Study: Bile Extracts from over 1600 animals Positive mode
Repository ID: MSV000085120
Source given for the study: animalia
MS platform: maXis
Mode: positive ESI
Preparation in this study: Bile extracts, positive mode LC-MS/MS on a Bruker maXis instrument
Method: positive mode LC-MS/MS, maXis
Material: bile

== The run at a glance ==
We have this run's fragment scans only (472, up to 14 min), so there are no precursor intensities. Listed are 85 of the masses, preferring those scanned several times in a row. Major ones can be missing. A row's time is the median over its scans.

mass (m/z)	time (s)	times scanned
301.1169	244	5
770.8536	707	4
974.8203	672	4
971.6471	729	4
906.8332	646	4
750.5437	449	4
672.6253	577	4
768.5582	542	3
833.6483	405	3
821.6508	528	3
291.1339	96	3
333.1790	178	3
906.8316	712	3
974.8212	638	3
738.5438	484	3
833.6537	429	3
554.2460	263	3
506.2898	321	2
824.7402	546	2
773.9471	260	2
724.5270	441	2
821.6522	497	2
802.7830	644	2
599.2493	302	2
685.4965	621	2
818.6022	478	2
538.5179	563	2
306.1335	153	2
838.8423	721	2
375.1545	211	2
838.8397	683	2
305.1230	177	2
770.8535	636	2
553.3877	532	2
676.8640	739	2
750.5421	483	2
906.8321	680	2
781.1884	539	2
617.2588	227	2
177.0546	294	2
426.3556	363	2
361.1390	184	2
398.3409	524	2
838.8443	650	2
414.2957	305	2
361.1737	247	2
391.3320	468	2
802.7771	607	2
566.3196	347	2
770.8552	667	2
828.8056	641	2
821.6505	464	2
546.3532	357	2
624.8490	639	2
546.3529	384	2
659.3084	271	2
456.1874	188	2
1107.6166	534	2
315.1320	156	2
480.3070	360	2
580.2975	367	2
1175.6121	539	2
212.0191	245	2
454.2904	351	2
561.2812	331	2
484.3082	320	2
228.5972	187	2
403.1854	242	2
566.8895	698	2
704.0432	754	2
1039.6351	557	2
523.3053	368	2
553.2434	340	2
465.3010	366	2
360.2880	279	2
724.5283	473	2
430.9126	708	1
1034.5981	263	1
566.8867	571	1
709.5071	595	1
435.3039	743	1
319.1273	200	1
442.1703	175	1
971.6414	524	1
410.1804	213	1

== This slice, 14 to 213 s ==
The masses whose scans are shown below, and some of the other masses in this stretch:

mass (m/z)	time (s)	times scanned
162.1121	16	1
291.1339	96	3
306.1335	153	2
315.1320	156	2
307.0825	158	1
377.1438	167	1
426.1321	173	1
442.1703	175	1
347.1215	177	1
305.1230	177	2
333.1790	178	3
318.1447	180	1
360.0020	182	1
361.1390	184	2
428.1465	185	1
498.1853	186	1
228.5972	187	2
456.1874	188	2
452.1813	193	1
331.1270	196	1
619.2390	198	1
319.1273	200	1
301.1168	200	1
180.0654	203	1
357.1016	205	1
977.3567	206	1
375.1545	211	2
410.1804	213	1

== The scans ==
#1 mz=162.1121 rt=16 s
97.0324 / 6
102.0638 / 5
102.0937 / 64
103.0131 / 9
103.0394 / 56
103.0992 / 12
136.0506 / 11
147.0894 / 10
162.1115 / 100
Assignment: Ion formula C7H16NO3+; adduct and structure open. This scan alone may not settle the call.

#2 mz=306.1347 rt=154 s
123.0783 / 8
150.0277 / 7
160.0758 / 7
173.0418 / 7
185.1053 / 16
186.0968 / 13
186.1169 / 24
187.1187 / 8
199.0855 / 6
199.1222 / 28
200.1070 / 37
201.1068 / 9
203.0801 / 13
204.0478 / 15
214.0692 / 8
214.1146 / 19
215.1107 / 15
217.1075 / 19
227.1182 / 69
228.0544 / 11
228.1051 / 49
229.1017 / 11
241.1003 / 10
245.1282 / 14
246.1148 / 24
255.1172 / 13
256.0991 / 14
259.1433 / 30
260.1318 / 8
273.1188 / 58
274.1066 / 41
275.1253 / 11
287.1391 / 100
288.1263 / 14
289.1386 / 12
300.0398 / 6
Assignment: Precursor loses CH4O to 274.1066, C2H4O2 to 246.1148.

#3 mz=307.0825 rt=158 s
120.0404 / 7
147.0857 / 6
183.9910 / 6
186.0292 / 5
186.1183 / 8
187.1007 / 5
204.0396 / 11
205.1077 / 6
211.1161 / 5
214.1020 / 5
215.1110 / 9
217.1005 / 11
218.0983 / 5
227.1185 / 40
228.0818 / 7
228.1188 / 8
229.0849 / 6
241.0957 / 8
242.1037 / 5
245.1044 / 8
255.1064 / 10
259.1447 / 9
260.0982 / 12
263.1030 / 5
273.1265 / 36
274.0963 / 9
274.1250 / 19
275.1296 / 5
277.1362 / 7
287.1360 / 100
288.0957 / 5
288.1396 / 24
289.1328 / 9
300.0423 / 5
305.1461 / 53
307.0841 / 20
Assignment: Tentative composition C13H15N4O3S+. This scan alone may not settle the call. Much of the strong signal is not assigned to this ion.

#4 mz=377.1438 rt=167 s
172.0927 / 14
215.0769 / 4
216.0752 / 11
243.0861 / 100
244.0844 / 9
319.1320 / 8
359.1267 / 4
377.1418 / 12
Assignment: [M+H]+ of C17H20N4O6; best candidate, uncertain: Riboflavin, Cc1cc2nc3c(=O)[nH]c(=O)nc-3n(CC(O)C(O)C(O)CO)c2cc1C.
Structure candidates for C17H20N4O6 [M+H]+, most likely first: 0.58 Riboflavin, Cc1cc2nc3c(=O)[nH]c(=O)nc-3n(CC(O)C(O)C(O)CO)c2cc1C; 0.07 Cc1ccc2c(nc3c(=O)[nH]c(=O)nc-3n2CC(O)C(O)C(O)CO)c1C; 0.35 other
Annotated peaks: 215.0769 C7H11N4O4+; 216.0752 C11H10N3O2+; 244.0844 C16H10N3+; 377.1418 precursor

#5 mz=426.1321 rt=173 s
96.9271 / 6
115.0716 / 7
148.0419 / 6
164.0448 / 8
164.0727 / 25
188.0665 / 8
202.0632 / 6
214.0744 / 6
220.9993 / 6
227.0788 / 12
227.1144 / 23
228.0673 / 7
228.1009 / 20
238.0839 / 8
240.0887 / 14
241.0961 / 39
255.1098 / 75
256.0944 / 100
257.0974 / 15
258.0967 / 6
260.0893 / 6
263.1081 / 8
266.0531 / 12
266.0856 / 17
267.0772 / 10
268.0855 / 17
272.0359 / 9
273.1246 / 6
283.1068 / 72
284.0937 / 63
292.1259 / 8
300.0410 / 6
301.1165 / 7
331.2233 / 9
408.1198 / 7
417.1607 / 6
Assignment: Tentative formulas, best first: C21H25NNaO5S+ 0.36; C19H25NO8P+ 0.28; C18H24N3O7S+ 0.26.

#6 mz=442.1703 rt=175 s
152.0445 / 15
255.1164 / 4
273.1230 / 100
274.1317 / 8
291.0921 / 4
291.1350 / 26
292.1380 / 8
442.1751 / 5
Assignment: Tentative formulas, best first: C24H28NO5S+ 0.10.

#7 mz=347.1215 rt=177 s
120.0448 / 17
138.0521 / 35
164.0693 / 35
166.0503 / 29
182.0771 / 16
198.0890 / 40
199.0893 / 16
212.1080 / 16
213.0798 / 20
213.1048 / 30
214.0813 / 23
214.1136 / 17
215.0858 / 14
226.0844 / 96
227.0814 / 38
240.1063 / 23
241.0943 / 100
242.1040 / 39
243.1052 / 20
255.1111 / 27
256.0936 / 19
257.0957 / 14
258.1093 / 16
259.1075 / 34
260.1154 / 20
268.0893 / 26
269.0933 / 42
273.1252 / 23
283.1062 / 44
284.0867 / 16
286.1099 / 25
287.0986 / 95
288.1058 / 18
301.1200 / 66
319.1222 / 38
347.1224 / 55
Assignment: Ion C17H19N2O6+, likely [M+H]+ of C17H18N2O6; structure open. This scan alone may not settle the call.
Annotated peaks: 120.0448 C7H6NO+; 164.0693 C9H10NO2+; 166.0503 C8H8NO3+; 198.0890 C13H12NO+; 212.1080 C14H14NO+; 226.0844 C14H12NO2+; 227.0814 C13H11N2O2+; 241.0943 C14H13N2O2+; 255.1111 C15H15N2O2+ loss of C2H4O4; 256.0936 C15H14NO3+ loss of C2H5NO3; 258.1093 C15H16NO3+ loss of C2H3NO3; 259.1075 C14H15N2O3+ loss of C3H4O3; 269.0933 C15H13N2O3+ loss of C2H6O3; 273.1252 C15H17N2O3+ loss of C2H2O3; 283.1062 C16H15N2O3+ loss of CH2O2 + H2O; 287.0986 C15H15N2O4+ loss of C2H4O2; 301.1200 C16H17N2O4+ loss of CH2O2; 347.1224 precursor

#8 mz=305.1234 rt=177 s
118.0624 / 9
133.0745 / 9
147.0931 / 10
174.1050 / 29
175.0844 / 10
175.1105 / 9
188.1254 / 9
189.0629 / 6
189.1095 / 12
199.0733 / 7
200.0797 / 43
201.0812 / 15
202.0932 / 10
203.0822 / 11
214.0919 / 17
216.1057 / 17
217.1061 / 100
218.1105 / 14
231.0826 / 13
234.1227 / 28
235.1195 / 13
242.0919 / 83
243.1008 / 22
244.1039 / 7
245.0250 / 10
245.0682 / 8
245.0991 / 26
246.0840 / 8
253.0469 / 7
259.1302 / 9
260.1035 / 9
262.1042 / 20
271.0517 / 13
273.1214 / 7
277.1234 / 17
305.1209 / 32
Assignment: Ion C14H17N4O4+, likely [M+H]+ of C14H16N4O4; structure open.
Annotated peaks: 133.0745 C8H9N2+; 175.0844 C10H11N2O+; 200.0797 C11H10N3O+; 203.0822 C11H11N2O2+; 217.1061 C11H13N4O+ loss of C3H4O3; 234.1227 C12H16N3O2+ loss of C2HNO2; 235.1195 C11H15N4O2+ loss of C3H2O2; 242.0919 C13H12N3O2+ loss of CH5NO2; 245.0682 C11H9N4O3+ loss of C3H8O; 246.0840 C12H12N3O3+ loss of C2H5NO; 260.1035 C13H14N3O3+ loss of CH3NO; 305.1209 precursor

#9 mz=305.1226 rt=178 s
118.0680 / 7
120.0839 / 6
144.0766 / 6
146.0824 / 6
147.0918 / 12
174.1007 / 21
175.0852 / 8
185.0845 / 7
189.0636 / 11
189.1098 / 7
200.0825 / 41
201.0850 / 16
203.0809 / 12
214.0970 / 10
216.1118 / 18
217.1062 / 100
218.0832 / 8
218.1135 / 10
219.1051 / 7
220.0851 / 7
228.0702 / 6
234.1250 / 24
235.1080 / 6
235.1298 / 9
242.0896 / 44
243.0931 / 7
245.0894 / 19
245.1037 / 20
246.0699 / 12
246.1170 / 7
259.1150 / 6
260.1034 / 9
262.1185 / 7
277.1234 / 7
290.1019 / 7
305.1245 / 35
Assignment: Ion C14H17N4O4+, likely [M+H]+ of C14H16N4O4; structure open.
Annotated peaks: 144.0766 C5H10N3O2+; 147.0918 C9H11N2+; 174.1007 C10H12N3+; 175.0852 C10H11N2O+; 189.0636 C10H9N2O2+; 203.0809 C11H11N2O2+; 214.0970 C12H12N3O+ loss of C2H5NO3; 216.1118 C12H14N3O+ loss of C2H3NO3; 217.1062 C11H13N4O+ loss of C3H4O3; 234.1250 C12H16N3O2+ loss of C2HNO2; 235.1080 C12H15N2O3+ loss of C2H2N2O; 242.0896 C13H12N3O2+ loss of CH5NO2; 245.0894 C13H13N2O3+ loss of CH4N2O; 245.1037 C12H13N4O2+ loss of C2H4O2; 259.1150 C13H15N4O2+ loss of CH2O2; 260.1034 C13H14N3O3+ loss of CH3NO; 262.1185 C13H16N3O3+ loss of HNCO; 305.1245 precursor

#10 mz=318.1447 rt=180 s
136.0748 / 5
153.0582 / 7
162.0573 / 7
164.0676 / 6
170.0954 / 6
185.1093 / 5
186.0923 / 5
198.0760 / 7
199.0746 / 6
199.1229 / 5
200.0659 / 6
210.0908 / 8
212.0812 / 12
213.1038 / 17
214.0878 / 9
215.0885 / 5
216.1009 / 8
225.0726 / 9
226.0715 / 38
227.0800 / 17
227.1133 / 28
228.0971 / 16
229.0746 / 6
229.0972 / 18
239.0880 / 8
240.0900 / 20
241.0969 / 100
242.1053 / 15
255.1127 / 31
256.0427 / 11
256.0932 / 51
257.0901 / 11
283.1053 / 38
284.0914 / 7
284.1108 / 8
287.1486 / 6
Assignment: Tentative composition C16H20N3O4+.
Annotated peaks: 136.0748 C8H10NO+; 164.0676 C4H10N3O4+; 170.0954 C12H12N+; 186.0923 C12H12NO+; 198.0760 C9H12NO4+; 199.0746 C13H11O2+; 199.1229 C13H15N2+; 200.0659 C7H10N3O4+; 210.0908 C14H12NO+; 212.0812 C12H10N3O+; 214.0878 C13H12NO2+; 216.1009 C13H14NO2+; 227.0800 C13H11N2O2+ loss of C3H9NO2; 228.0971 C9H14N3O4+ loss of C7H6; 229.0746 C16H9N2+; 229.0972 C13H13N2O2+ loss of C3H7NO2; 241.0969 C14H13N2O2+ loss of C2H7NO2; 255.1127 C15H15N2O2+ loss of CH5NO2; 256.0932 C15H14NO3+ loss of CH6N2O; 257.0901 C14H13N2O3+ loss of C2H7NO; 283.1053 C16H15N2O3+ loss of H2O + NH3

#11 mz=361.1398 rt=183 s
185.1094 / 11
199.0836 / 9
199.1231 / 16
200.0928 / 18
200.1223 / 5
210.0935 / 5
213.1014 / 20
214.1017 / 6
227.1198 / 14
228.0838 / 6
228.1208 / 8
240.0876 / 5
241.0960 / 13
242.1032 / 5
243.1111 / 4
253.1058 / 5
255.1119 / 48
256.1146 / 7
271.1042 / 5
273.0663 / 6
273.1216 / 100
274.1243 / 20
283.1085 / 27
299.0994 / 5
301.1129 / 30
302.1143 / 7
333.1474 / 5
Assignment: Ion C18H21N2O6+, likely [M+H]+ of C18H20N2O6; structure open.
Annotated peaks: 199.1231 C13H15N2+; 213.1014 C13H13N2O+; 228.0838 C10H14NO5+; 241.0960 C14H13N2O2+; 242.1032 C11H16NO5+; 243.1111 C14H15N2O2+; 253.1058 C13H17O5+; 255.1119 C15H15N2O2+; 273.0663 C17H9N2O2+; 273.1216 C15H17N2O3+ loss of C3H4O3; 283.1085 C16H15N2O3+ loss of C2H6O3; 299.0994 C16H15N2O4+ loss of C2H6O2

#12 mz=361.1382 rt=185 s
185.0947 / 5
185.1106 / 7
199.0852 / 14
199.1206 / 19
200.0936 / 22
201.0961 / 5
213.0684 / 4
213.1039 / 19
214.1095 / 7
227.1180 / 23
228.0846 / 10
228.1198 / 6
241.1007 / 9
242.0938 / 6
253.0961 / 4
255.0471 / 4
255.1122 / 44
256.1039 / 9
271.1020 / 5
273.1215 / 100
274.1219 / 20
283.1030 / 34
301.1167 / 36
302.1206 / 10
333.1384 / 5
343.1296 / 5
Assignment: Ion C18H21N2O6+, likely [M+H]+ of C18H20N2O6; structure open.
Annotated peaks: 185.0947 C13H13O+; 199.0852 C12H11N2O+; 199.1206 C13H15N2+; 213.0684 C17H9+; 227.1180 C14H15N2O+; 228.0846 C10H14NO5+; 253.0961 C15H13N2O2+; 255.1122 C15H15N2O2+; 273.1215 C15H17N2O3+ loss of C3H4O3; 301.1167 C16H17N2O4+ loss of C2H4O2; 343.1296 C18H19N2O5+ loss of H2O

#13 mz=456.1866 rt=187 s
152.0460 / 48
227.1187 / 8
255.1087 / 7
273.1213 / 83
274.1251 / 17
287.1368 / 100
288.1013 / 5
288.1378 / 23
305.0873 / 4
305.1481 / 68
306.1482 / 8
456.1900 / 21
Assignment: No annotation.

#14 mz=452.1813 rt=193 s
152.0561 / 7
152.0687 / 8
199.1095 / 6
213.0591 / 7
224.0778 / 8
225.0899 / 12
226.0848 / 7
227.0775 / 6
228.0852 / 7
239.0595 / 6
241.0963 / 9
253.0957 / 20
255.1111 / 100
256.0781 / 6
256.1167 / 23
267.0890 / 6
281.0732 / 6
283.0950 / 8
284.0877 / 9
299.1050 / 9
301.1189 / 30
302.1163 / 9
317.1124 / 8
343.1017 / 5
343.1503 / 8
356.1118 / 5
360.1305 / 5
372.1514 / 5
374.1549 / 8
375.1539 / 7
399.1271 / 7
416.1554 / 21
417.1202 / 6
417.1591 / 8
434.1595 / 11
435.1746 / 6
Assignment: Precursor loses 2 H2O to 416.1554. Tentative formulas, best first: C24H26N3O6+ 0.14.

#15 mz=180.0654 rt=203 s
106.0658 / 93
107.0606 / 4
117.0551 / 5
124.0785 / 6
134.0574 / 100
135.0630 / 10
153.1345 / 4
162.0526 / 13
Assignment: Ion C9H10NO3+, likely [M+H]+ of C9H9NO3; structure open. This scan alone may not settle the call.
Structure candidates for C9H9NO3 [M+H]+, most likely first: 0.24 O=C(O)CCC(=O)c1cccnc1; 0.11 C=NC1=CC2OC2(C=CC(=O)O)C1; 0.05 1-hydroxy-7,9a-dihydro-1H-quinolizine-2,6-dione, O=C1C=CN2C(=O)CC=CC2C1O; 0.60 other
Annotated peaks: 106.0658 C7H8N+ loss of C2H2O3; 162.0526 C9H8NO2+ loss of H2O

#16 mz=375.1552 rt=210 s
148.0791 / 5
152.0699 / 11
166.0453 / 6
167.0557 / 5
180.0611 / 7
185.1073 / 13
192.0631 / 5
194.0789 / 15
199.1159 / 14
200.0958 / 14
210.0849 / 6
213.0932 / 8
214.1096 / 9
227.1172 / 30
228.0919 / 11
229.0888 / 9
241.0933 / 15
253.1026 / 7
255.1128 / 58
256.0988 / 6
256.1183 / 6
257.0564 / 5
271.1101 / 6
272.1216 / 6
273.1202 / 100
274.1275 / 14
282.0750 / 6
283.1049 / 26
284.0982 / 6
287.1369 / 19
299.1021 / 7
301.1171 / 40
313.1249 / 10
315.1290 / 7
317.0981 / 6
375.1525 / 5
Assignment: Ion C19H23N2O6+, likely [M+H]+ of C19H22N2O6; structure open. This scan alone may not settle the call.
Annotated peaks: 152.0699 C8H10NO2+; 167.0557 C5H11O6+; 185.1073 C12H13N2+; 192.0631 C10H10NO3+; 194.0789 C10H12NO3+; 227.1172 C14H15N2O+; 255.1128 C15H15N2O2+; 273.1202 C15H17N2O3+; 282.0750 C16H12NO4+; 283.1049 C16H15N2O3+ loss of C3H8O3; 287.1369 C16H19N2O3+ loss of C3H4O3; 299.1021 C16H15N2O4+ loss of C3H8O2; 301.1171 C16H17N2O4+ loss of C3H6O2; 315.1290 C17H19N2O4+ loss of C2H4O2; 317.0981 C17H17O6+ loss of C2H6N2; 375.1525 precursor

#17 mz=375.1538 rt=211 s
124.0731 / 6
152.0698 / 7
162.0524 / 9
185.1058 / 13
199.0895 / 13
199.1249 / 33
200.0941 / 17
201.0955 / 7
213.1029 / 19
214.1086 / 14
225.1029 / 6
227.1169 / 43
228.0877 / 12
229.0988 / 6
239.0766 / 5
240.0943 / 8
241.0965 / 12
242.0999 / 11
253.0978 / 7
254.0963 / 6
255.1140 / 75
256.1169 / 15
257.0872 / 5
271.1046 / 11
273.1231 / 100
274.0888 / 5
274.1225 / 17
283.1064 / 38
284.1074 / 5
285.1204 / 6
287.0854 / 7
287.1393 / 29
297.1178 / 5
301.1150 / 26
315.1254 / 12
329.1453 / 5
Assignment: Ion C19H23N2O6+, likely [M+H]+ of C19H22N2O6; structure open.
Annotated peaks: 152.0698 C8H10NO2+; 162.0524 C9H8NO2+; 185.1058 C12H13N2+; 199.0895 C5H15N2O6+; 213.1029 C13H13N2O+; 225.1029 C14H13N2O+; 227.1169 C14H15N2O+; 241.0965 C14H13N2O2+; 242.0999 C11H16NO5+; 253.0978 C15H13N2O2+; 255.1140 C15H15N2O2+; 271.1046 C15H15N2O3+; 273.1231 C15H17N2O3+; 283.1064 C16H15N2O3+ loss of C3H8O3; 285.1204 C16H17N2O3+ loss of C3H6O3; 287.1393 C16H19N2O3+ loss of C3H4O3; 301.1150 C16H17N2O4+ loss of C3H6O2; 329.1453 C18H21N2O4+ loss of CH2O2

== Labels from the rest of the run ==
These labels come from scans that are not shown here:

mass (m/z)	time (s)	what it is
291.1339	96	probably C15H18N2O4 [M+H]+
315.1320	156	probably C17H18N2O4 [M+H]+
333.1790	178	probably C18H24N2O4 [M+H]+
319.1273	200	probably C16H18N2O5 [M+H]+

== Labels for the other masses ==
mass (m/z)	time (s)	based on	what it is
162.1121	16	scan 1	probably C7H16NO3+
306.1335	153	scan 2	unknown
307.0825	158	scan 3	tentatively C13H15N4O3S+ (the spectrum may be mixed)
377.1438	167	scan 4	tentatively Riboflavin, C17H20N4O6 [M+H]+
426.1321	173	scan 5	unknown
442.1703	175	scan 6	unknown
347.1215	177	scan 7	probably C17H18N2O6 [M+H]+
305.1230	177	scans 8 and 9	probably C14H16N4O4 [M+H]+
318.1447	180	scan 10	tentatively C16H20N3O4+
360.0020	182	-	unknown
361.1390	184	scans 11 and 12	probably C18H20N2O6 [M+H]+
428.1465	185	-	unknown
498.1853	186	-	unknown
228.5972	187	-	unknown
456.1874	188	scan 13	unknown
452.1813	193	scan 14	unknown
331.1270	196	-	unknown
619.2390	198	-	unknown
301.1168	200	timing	probably [M+H-H2O]+ of the molecule that gives 319.1273 (C16H18N2O5)
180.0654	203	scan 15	probably C9H9NO3 [M+H]+
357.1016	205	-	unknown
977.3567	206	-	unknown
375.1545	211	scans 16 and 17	probably C19H22N2O6 [M+H]+
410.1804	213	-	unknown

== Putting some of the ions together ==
- At 200 s, 2 masses probably come from one molecule, C16H18N2O5: 319.1273 [M+H]+ and 301.1168 [M+H-H2O]+.